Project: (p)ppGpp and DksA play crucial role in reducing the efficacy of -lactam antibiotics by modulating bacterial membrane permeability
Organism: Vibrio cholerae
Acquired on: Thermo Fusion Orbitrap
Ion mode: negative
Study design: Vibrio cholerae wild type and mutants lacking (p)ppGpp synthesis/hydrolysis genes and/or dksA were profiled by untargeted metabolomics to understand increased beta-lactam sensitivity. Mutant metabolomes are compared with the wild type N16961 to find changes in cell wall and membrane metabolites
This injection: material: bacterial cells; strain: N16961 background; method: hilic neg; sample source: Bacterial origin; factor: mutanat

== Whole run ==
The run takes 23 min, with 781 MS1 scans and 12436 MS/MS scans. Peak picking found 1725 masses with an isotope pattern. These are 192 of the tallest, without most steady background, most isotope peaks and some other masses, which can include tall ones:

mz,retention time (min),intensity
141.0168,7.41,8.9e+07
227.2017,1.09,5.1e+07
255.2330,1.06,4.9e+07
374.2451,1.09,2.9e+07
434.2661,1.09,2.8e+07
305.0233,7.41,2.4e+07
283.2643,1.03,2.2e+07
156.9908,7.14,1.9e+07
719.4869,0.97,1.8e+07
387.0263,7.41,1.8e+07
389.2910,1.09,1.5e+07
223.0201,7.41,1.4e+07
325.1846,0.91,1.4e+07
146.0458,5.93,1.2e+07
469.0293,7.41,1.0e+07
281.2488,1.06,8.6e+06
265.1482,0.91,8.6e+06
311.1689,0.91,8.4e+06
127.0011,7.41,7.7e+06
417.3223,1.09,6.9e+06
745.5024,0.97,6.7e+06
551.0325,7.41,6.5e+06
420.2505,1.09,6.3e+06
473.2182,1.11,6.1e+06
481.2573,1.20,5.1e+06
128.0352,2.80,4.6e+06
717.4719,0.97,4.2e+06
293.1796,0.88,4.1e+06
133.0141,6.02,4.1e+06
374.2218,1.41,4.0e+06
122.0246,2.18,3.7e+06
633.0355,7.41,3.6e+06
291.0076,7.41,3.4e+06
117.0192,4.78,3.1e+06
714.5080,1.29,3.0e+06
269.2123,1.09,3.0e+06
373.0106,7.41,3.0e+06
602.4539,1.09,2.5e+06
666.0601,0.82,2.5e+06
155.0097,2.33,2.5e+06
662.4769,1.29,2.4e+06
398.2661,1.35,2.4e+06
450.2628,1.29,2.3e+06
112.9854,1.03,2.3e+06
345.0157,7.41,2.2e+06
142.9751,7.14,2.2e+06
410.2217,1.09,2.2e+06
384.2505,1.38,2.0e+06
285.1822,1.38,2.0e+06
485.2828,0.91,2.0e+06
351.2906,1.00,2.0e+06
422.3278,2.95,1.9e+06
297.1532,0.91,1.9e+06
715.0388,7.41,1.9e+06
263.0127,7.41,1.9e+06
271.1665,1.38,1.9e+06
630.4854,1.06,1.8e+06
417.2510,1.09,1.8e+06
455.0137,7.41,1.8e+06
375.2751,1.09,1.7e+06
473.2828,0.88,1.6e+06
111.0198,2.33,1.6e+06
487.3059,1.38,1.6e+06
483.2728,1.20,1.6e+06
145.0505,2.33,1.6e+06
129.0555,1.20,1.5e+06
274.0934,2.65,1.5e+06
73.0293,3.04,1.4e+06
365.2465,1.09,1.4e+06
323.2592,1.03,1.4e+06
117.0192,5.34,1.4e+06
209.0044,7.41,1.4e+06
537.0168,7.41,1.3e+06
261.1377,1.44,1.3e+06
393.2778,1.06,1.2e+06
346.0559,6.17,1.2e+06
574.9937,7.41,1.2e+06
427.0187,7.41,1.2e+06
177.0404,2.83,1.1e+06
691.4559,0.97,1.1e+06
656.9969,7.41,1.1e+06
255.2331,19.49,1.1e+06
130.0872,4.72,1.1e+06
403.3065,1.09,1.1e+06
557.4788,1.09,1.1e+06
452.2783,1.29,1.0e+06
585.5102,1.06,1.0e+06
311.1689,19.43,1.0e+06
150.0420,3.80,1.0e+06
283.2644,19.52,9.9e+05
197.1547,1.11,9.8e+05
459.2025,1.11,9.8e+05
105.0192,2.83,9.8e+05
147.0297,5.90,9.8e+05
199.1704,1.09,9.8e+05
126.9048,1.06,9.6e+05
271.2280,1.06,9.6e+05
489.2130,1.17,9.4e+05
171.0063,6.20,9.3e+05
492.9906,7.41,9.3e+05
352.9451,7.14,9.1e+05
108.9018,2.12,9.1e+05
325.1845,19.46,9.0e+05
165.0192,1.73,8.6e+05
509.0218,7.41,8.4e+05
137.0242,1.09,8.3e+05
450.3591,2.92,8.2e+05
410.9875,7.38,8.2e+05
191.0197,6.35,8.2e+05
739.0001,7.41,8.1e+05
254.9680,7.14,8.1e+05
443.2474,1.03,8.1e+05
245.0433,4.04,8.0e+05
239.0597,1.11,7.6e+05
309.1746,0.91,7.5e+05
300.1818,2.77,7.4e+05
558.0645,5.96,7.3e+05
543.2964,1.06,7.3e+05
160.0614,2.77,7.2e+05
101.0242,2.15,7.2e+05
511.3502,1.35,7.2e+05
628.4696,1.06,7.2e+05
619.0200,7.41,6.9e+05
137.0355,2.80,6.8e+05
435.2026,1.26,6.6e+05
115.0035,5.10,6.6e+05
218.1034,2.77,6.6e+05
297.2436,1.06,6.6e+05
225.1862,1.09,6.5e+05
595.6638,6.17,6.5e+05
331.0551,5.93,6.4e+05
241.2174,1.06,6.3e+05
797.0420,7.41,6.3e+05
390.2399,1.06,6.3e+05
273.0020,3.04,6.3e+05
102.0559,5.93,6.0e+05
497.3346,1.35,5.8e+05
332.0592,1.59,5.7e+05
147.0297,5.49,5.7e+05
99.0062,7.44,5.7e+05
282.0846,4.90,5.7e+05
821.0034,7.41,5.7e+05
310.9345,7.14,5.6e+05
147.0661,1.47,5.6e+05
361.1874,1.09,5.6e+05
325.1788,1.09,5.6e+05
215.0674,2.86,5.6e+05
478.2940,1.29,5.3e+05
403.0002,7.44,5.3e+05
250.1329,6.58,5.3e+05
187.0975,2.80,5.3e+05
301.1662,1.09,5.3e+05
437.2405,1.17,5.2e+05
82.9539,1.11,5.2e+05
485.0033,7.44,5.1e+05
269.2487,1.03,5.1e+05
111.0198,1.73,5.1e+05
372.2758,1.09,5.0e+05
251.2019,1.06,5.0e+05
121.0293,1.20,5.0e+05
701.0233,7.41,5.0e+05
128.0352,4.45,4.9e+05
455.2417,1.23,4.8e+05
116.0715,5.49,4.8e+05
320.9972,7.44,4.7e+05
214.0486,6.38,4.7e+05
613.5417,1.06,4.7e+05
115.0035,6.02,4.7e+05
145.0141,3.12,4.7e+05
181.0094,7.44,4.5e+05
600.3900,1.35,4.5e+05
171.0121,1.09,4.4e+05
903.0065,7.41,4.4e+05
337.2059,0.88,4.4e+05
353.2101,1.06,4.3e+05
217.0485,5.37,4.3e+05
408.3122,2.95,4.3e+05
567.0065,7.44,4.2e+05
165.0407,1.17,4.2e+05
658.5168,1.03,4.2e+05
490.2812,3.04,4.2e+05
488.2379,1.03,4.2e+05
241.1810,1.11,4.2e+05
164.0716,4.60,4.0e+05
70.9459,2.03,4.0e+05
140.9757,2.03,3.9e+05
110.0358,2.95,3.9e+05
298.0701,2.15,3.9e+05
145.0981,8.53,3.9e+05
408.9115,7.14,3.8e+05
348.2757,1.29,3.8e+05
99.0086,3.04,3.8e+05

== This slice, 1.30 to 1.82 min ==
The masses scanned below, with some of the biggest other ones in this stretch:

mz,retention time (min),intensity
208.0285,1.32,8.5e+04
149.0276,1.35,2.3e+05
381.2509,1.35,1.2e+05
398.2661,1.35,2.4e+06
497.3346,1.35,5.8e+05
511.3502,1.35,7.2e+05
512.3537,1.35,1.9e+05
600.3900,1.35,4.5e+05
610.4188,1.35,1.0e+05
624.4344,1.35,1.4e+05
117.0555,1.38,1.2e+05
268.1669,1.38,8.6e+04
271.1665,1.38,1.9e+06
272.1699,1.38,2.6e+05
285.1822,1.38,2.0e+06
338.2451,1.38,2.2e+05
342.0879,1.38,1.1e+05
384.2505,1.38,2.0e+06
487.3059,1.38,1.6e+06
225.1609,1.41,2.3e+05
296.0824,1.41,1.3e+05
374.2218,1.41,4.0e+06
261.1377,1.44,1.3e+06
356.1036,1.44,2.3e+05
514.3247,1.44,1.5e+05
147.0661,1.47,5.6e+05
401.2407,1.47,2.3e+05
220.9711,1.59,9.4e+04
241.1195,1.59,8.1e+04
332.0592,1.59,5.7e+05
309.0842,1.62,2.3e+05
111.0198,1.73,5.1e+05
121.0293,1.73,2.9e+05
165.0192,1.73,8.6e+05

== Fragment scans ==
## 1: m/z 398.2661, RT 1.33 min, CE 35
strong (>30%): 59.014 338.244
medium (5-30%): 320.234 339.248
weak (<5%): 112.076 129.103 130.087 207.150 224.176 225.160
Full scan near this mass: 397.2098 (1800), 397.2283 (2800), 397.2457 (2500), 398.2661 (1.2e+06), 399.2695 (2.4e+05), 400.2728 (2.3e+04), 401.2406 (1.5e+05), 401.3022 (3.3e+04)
Ion formula probably C20H36N3O5-.
Annotated peaks:
- 59.014 = C2H3O2-
- 112.076 = C6H10NO-
- 130.087 = C6H12NO2-
- 224.176 = C12H22N3O-
- 225.160 = C12H21N2O2-
- 320.234 = C18H30N3O2-
- 338.244 = C18H32N3O3-

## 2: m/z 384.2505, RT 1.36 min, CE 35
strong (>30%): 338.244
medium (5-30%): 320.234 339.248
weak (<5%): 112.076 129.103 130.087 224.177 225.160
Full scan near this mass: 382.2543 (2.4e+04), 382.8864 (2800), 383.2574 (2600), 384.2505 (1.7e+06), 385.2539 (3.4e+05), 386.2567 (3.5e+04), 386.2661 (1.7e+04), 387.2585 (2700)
Comes out with scan 1, and the two masses fit one molecule, C18H33N3O3, as [M+CH3COO]- there and [M+HCOO]- here. So this ion is probably C19H34N3O5-.
Annotated peaks:
- 112.076 = C6H10NO-
- 224.177 = C12H22N3O-
- 225.160 = C12H21N2O2-
- 320.234 = C18H30N3O2-
- 338.244 = C18H32N3O3-

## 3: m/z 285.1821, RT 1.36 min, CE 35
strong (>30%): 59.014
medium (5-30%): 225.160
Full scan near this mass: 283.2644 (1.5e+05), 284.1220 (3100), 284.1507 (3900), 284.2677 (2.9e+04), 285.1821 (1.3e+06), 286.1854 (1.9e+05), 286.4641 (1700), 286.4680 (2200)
Composition C14H25N2O4-; not identified further.
Annotated peaks:
- 59.014 = C2H3O2-
- 225.160 = C12H21N2O2-
Chance of each structure for C12H22N2O2 [M+CH3COO]-:
- 1,8-diazacyclotetradecane-2,7-dione, O=C1CCCCC(=O)NCCCCCCN1 0.22
- none of these 0.78

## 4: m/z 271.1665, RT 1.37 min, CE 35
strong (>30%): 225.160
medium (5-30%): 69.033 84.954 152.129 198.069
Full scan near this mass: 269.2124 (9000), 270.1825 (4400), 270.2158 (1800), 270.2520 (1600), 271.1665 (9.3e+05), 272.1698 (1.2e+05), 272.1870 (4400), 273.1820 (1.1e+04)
Elutes with scan 3, and together they fit one molecule, C12H22N2O2, as [M+CH3COO]- there and [M+HCOO]- here. So this ion is probably C13H23N2O4-.
Annotated peaks:
- 225.160 = C12H21N2O2-

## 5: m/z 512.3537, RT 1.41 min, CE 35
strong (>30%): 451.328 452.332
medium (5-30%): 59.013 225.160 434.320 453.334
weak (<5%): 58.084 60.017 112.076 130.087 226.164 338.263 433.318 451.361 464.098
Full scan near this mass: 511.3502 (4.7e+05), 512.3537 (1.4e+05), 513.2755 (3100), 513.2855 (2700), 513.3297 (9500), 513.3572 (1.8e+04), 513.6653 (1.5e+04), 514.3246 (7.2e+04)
Ion formula probably C26H47N4O6-. The selected precursor is its M+1 isotope peak.

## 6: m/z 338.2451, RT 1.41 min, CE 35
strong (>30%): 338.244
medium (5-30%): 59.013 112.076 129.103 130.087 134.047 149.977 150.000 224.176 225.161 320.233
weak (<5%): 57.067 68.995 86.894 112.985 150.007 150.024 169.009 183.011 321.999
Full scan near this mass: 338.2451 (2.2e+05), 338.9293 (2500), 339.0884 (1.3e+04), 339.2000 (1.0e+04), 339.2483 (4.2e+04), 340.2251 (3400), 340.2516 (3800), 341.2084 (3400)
Elutes with scan 1, and the two masses fit one molecule, C18H33N3O3, as [M+CH3COO]- there and [M-H]- here. The ion is then C18H32N3O3-.
Annotated peaks:
- 59.013 = C2H3O2-
- 112.076 = C6H10NO-
- 129.103 = C6H13N2O-
- 130.087 = C6H12NO2-
- 224.176 = C12H22N3O-
- 225.161 = C12H21N2O2-
- 320.233 = C18H30N3O2-
- 338.244 = C18H32N3O3- (precursor)
Chance of each structure for C18H33N3O3 [M-H]-:
- O=C1CCCCCNC(=O)CCCCCNC(=O)CCCCCN1 0.38
- none of these 0.62

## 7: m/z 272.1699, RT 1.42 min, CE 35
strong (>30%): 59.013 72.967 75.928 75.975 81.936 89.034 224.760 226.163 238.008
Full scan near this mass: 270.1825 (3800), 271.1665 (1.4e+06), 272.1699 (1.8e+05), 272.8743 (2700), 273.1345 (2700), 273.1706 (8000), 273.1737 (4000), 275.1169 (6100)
Composition C13H23N2O4-; not identified further. The selected precursor is its M+1 isotope peak.

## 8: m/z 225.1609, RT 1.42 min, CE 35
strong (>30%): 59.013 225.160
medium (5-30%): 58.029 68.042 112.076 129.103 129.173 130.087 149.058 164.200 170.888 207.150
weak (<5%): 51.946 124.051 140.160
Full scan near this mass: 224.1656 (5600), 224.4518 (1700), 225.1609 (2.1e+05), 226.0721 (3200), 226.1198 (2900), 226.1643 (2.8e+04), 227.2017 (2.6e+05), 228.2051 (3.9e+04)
Elutes with scan 3, and together they fit one molecule, C12H22N2O2, as [M+CH3COO]- there and [M-H]- here. So this ion is probably C12H21N2O2-.
Annotated peaks:
- 58.029 = C2H4NO-
- 59.013 = C2H3O2-
- 112.076 = C6H10NO-
- 129.103 = C6H13N2O-
- 130.087 = C6H12NO2-
- 207.150 = C12H19N2O-
- 225.160 = C12H21N2O2- (precursor)

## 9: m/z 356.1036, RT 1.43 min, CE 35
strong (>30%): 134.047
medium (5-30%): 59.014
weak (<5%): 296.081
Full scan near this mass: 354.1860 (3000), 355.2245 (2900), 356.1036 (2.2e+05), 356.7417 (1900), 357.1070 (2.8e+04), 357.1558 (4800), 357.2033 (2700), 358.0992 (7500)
Likely 5'-methylthioadenosine, CSCC1OC(n2cnc3c(N)ncnc32)C(O)C1O (C11H15N5O3S, [M+CH3COO]-).
Annotated peaks:
- 59.014 = C2H3O2-
- 134.047 = C5H4N5- deprotonated adenine
Chance of each structure for C11H15N5O3S [M+CH3COO]-:
- 5'-methylthioadenosine, CSCC1OC(n2cnc3c(N)ncnc32)C(O)C1O 0.81
- none of these 0.19

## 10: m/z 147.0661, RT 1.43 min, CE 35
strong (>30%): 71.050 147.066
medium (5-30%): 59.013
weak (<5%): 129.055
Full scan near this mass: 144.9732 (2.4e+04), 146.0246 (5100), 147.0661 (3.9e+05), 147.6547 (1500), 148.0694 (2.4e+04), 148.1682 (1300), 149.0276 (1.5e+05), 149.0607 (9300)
Composition C6H11O4-; not identified further.
Annotated peaks:
- 59.013 = C2H3O2-
- 71.050 = C4H7O-
- 147.066 = C6H11O4- (precursor)

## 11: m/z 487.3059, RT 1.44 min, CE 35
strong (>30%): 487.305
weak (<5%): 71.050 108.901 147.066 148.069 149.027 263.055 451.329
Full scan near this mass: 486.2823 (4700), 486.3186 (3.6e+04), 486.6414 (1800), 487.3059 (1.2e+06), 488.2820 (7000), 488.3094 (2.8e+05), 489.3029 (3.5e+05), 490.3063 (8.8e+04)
Ranked ion formulas (unconfirmed): C24H44ClN4O4-, score 0.08. Neutral losses: HCl to 451.329.

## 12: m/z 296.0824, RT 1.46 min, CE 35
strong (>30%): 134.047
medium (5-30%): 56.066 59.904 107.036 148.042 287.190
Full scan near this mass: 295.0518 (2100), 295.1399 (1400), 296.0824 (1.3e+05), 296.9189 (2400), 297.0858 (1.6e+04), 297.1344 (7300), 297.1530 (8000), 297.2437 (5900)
Elutes with scan 9, and together they fit one molecule, C11H15N5O3S, as [M+CH3COO]- there and [M-H]- here. [M-H]- of C11H15N5O3S; best candidate, uncertain: 5'-methylthioadenosine, CSCC1OC(n2cnc3c(N)ncnc32)C(O)C1O.
Annotated peaks:
- 107.036 = C4H3N4-
- 134.047 = C5H4N5-
Chance of each structure for C11H15N5O3S [M-H]-:
- 5'-methylthioadenosine, CSCC1OC(n2cnc3c(N)ncnc32)C(O)C1O 0.56
- CSC1C(O)C(CO)OC1n1cnc2c(N)ncnc21 0.08
- 2-(6-aminopurin-9-yl)-5-(2-sulfanylethyl)oxolane-3,4-diol, Nc1ncnc2c1ncn2C1OC(CCS)C(O)C1O 0.04
- none of these 0.32

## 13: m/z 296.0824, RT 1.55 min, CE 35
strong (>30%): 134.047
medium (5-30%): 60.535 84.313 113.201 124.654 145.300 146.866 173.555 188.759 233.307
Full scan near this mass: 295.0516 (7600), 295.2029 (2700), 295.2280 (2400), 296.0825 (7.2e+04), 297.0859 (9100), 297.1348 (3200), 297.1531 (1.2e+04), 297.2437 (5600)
Elutes with scan 9, and the two masses fit one molecule, C11H15N5O3S, as [M+CH3COO]- there and [M-H]- here. The ion is then C11H14N5O3S-.

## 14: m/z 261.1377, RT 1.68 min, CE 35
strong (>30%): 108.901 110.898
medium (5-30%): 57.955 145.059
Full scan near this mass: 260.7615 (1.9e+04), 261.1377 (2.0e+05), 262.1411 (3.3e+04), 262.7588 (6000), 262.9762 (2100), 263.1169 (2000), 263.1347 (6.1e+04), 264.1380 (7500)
This mass peaks at the same time as that of scan 3, and together they fit one molecule, C12H22N2O2, as [M+CH3COO]- there and [M+Cl]- here. That would make the ion C12H22ClN2O2-.

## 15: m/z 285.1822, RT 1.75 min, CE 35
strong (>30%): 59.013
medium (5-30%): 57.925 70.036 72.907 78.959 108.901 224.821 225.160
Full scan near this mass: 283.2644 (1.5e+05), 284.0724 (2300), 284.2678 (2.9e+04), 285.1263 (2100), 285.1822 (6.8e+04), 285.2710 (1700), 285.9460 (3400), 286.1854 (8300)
Ion formula probably C14H25N2O4-. Another ion of the same compound would help confirm this.
Annotated peaks:
- 59.013 = C2H3O2-
- 225.160 = C12H21N2O2-

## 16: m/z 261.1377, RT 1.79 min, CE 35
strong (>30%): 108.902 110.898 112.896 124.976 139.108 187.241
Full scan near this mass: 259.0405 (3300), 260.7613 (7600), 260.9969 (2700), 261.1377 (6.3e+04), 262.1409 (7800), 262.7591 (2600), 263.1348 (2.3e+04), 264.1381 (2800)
This mass peaks at the same time as that of scan 3, and together they fit one molecule, C12H22N2O2, as [M+CH3COO]- there and [M+Cl]- here. So this ion is probably C12H22ClN2O2-.

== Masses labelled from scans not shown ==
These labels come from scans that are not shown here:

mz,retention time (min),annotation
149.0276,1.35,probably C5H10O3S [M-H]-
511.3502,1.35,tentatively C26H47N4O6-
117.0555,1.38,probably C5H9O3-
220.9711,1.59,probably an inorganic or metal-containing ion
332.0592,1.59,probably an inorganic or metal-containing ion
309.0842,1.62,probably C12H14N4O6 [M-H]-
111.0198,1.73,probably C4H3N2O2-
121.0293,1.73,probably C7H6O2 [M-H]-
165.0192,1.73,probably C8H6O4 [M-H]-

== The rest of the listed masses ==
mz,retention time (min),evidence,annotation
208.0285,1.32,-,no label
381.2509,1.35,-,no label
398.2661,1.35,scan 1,"tentatively C20H36N3O5-, which with 338.2451 and 384.2505 fits [M+CH3COO]- of C18H33N3O3"
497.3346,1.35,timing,probably [M+HCOO]- of the molecule that gives 511.3502 (tentatively C24H44N4O4)
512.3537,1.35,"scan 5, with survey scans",probably an isotope peak of 511.3502
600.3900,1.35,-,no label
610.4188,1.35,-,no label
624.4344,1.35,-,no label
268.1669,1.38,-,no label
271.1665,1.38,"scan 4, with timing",probably [M+HCOO]- of the molecule that gives 285.1822 (C12H22N2O2)
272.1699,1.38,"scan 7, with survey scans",probably an isotope peak of 271.1665
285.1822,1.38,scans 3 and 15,"C14H25N2O4-, which with 225.1609, 271.1665 and 261.1377 fits [M+CH3COO]- of C12H22N2O2"
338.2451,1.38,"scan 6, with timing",probably [M-H]- of the molecule that gives 398.2661 (tentatively C18H33N3O3)
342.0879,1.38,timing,probably [M+HCOO]- of the molecule that gives 356.1036 (likely 5'-methylthioadenosine)
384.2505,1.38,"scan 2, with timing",probably [M+HCOO]- of the molecule that gives 398.2661 (tentatively C18H33N3O3)
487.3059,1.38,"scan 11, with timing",probably [M+Cl]- of the molecule that gives 511.3502 (tentatively C24H44N4O4)
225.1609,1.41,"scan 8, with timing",probably [M-H]- of the molecule that gives 285.1822 (C12H22N2O2)
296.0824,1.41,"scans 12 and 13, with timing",probably [M-H]- of the molecule that gives 356.1036 (likely 5'-methylthioadenosine)
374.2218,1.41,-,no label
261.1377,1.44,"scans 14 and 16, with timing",probably [M+Cl]- of the molecule that gives 285.1822 (C12H22N2O2)
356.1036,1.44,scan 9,"likely 5'-methylthioadenosine, C11H15N5O3S [M+CH3COO]-"
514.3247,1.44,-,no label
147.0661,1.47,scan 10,C6H11O4-
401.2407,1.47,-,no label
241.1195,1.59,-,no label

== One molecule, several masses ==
- At 1.35 min, 3 masses probably come from one molecule, C18H33N3O3: 398.2661 [M+CH3COO]-, 338.2451 [M-H]- and 384.2505 [M+HCOO]-.
- At 1.35 min, 3 masses probably come from one molecule, C24H44N4O4: 511.3502 [M+CH3COO]-, 497.3346 [M+HCOO]- and 487.3059 [M+Cl]-.
- At 1.38 min, 4 masses probably come from one molecule, C12H22N2O2: 285.1822 [M+CH3COO]-, 225.1609 [M-H]-, 271.1665 [M+HCOO]- and 261.1377 [M+Cl]-.
- At 1.44 min, 3 masses probably come from one molecule, likely 5'-methylthioadenosine (C11H15N5O3S): 356.1036 [M+CH3COO]-, 296.0824 [M-H]- and 342.0879 [M+HCOO]-.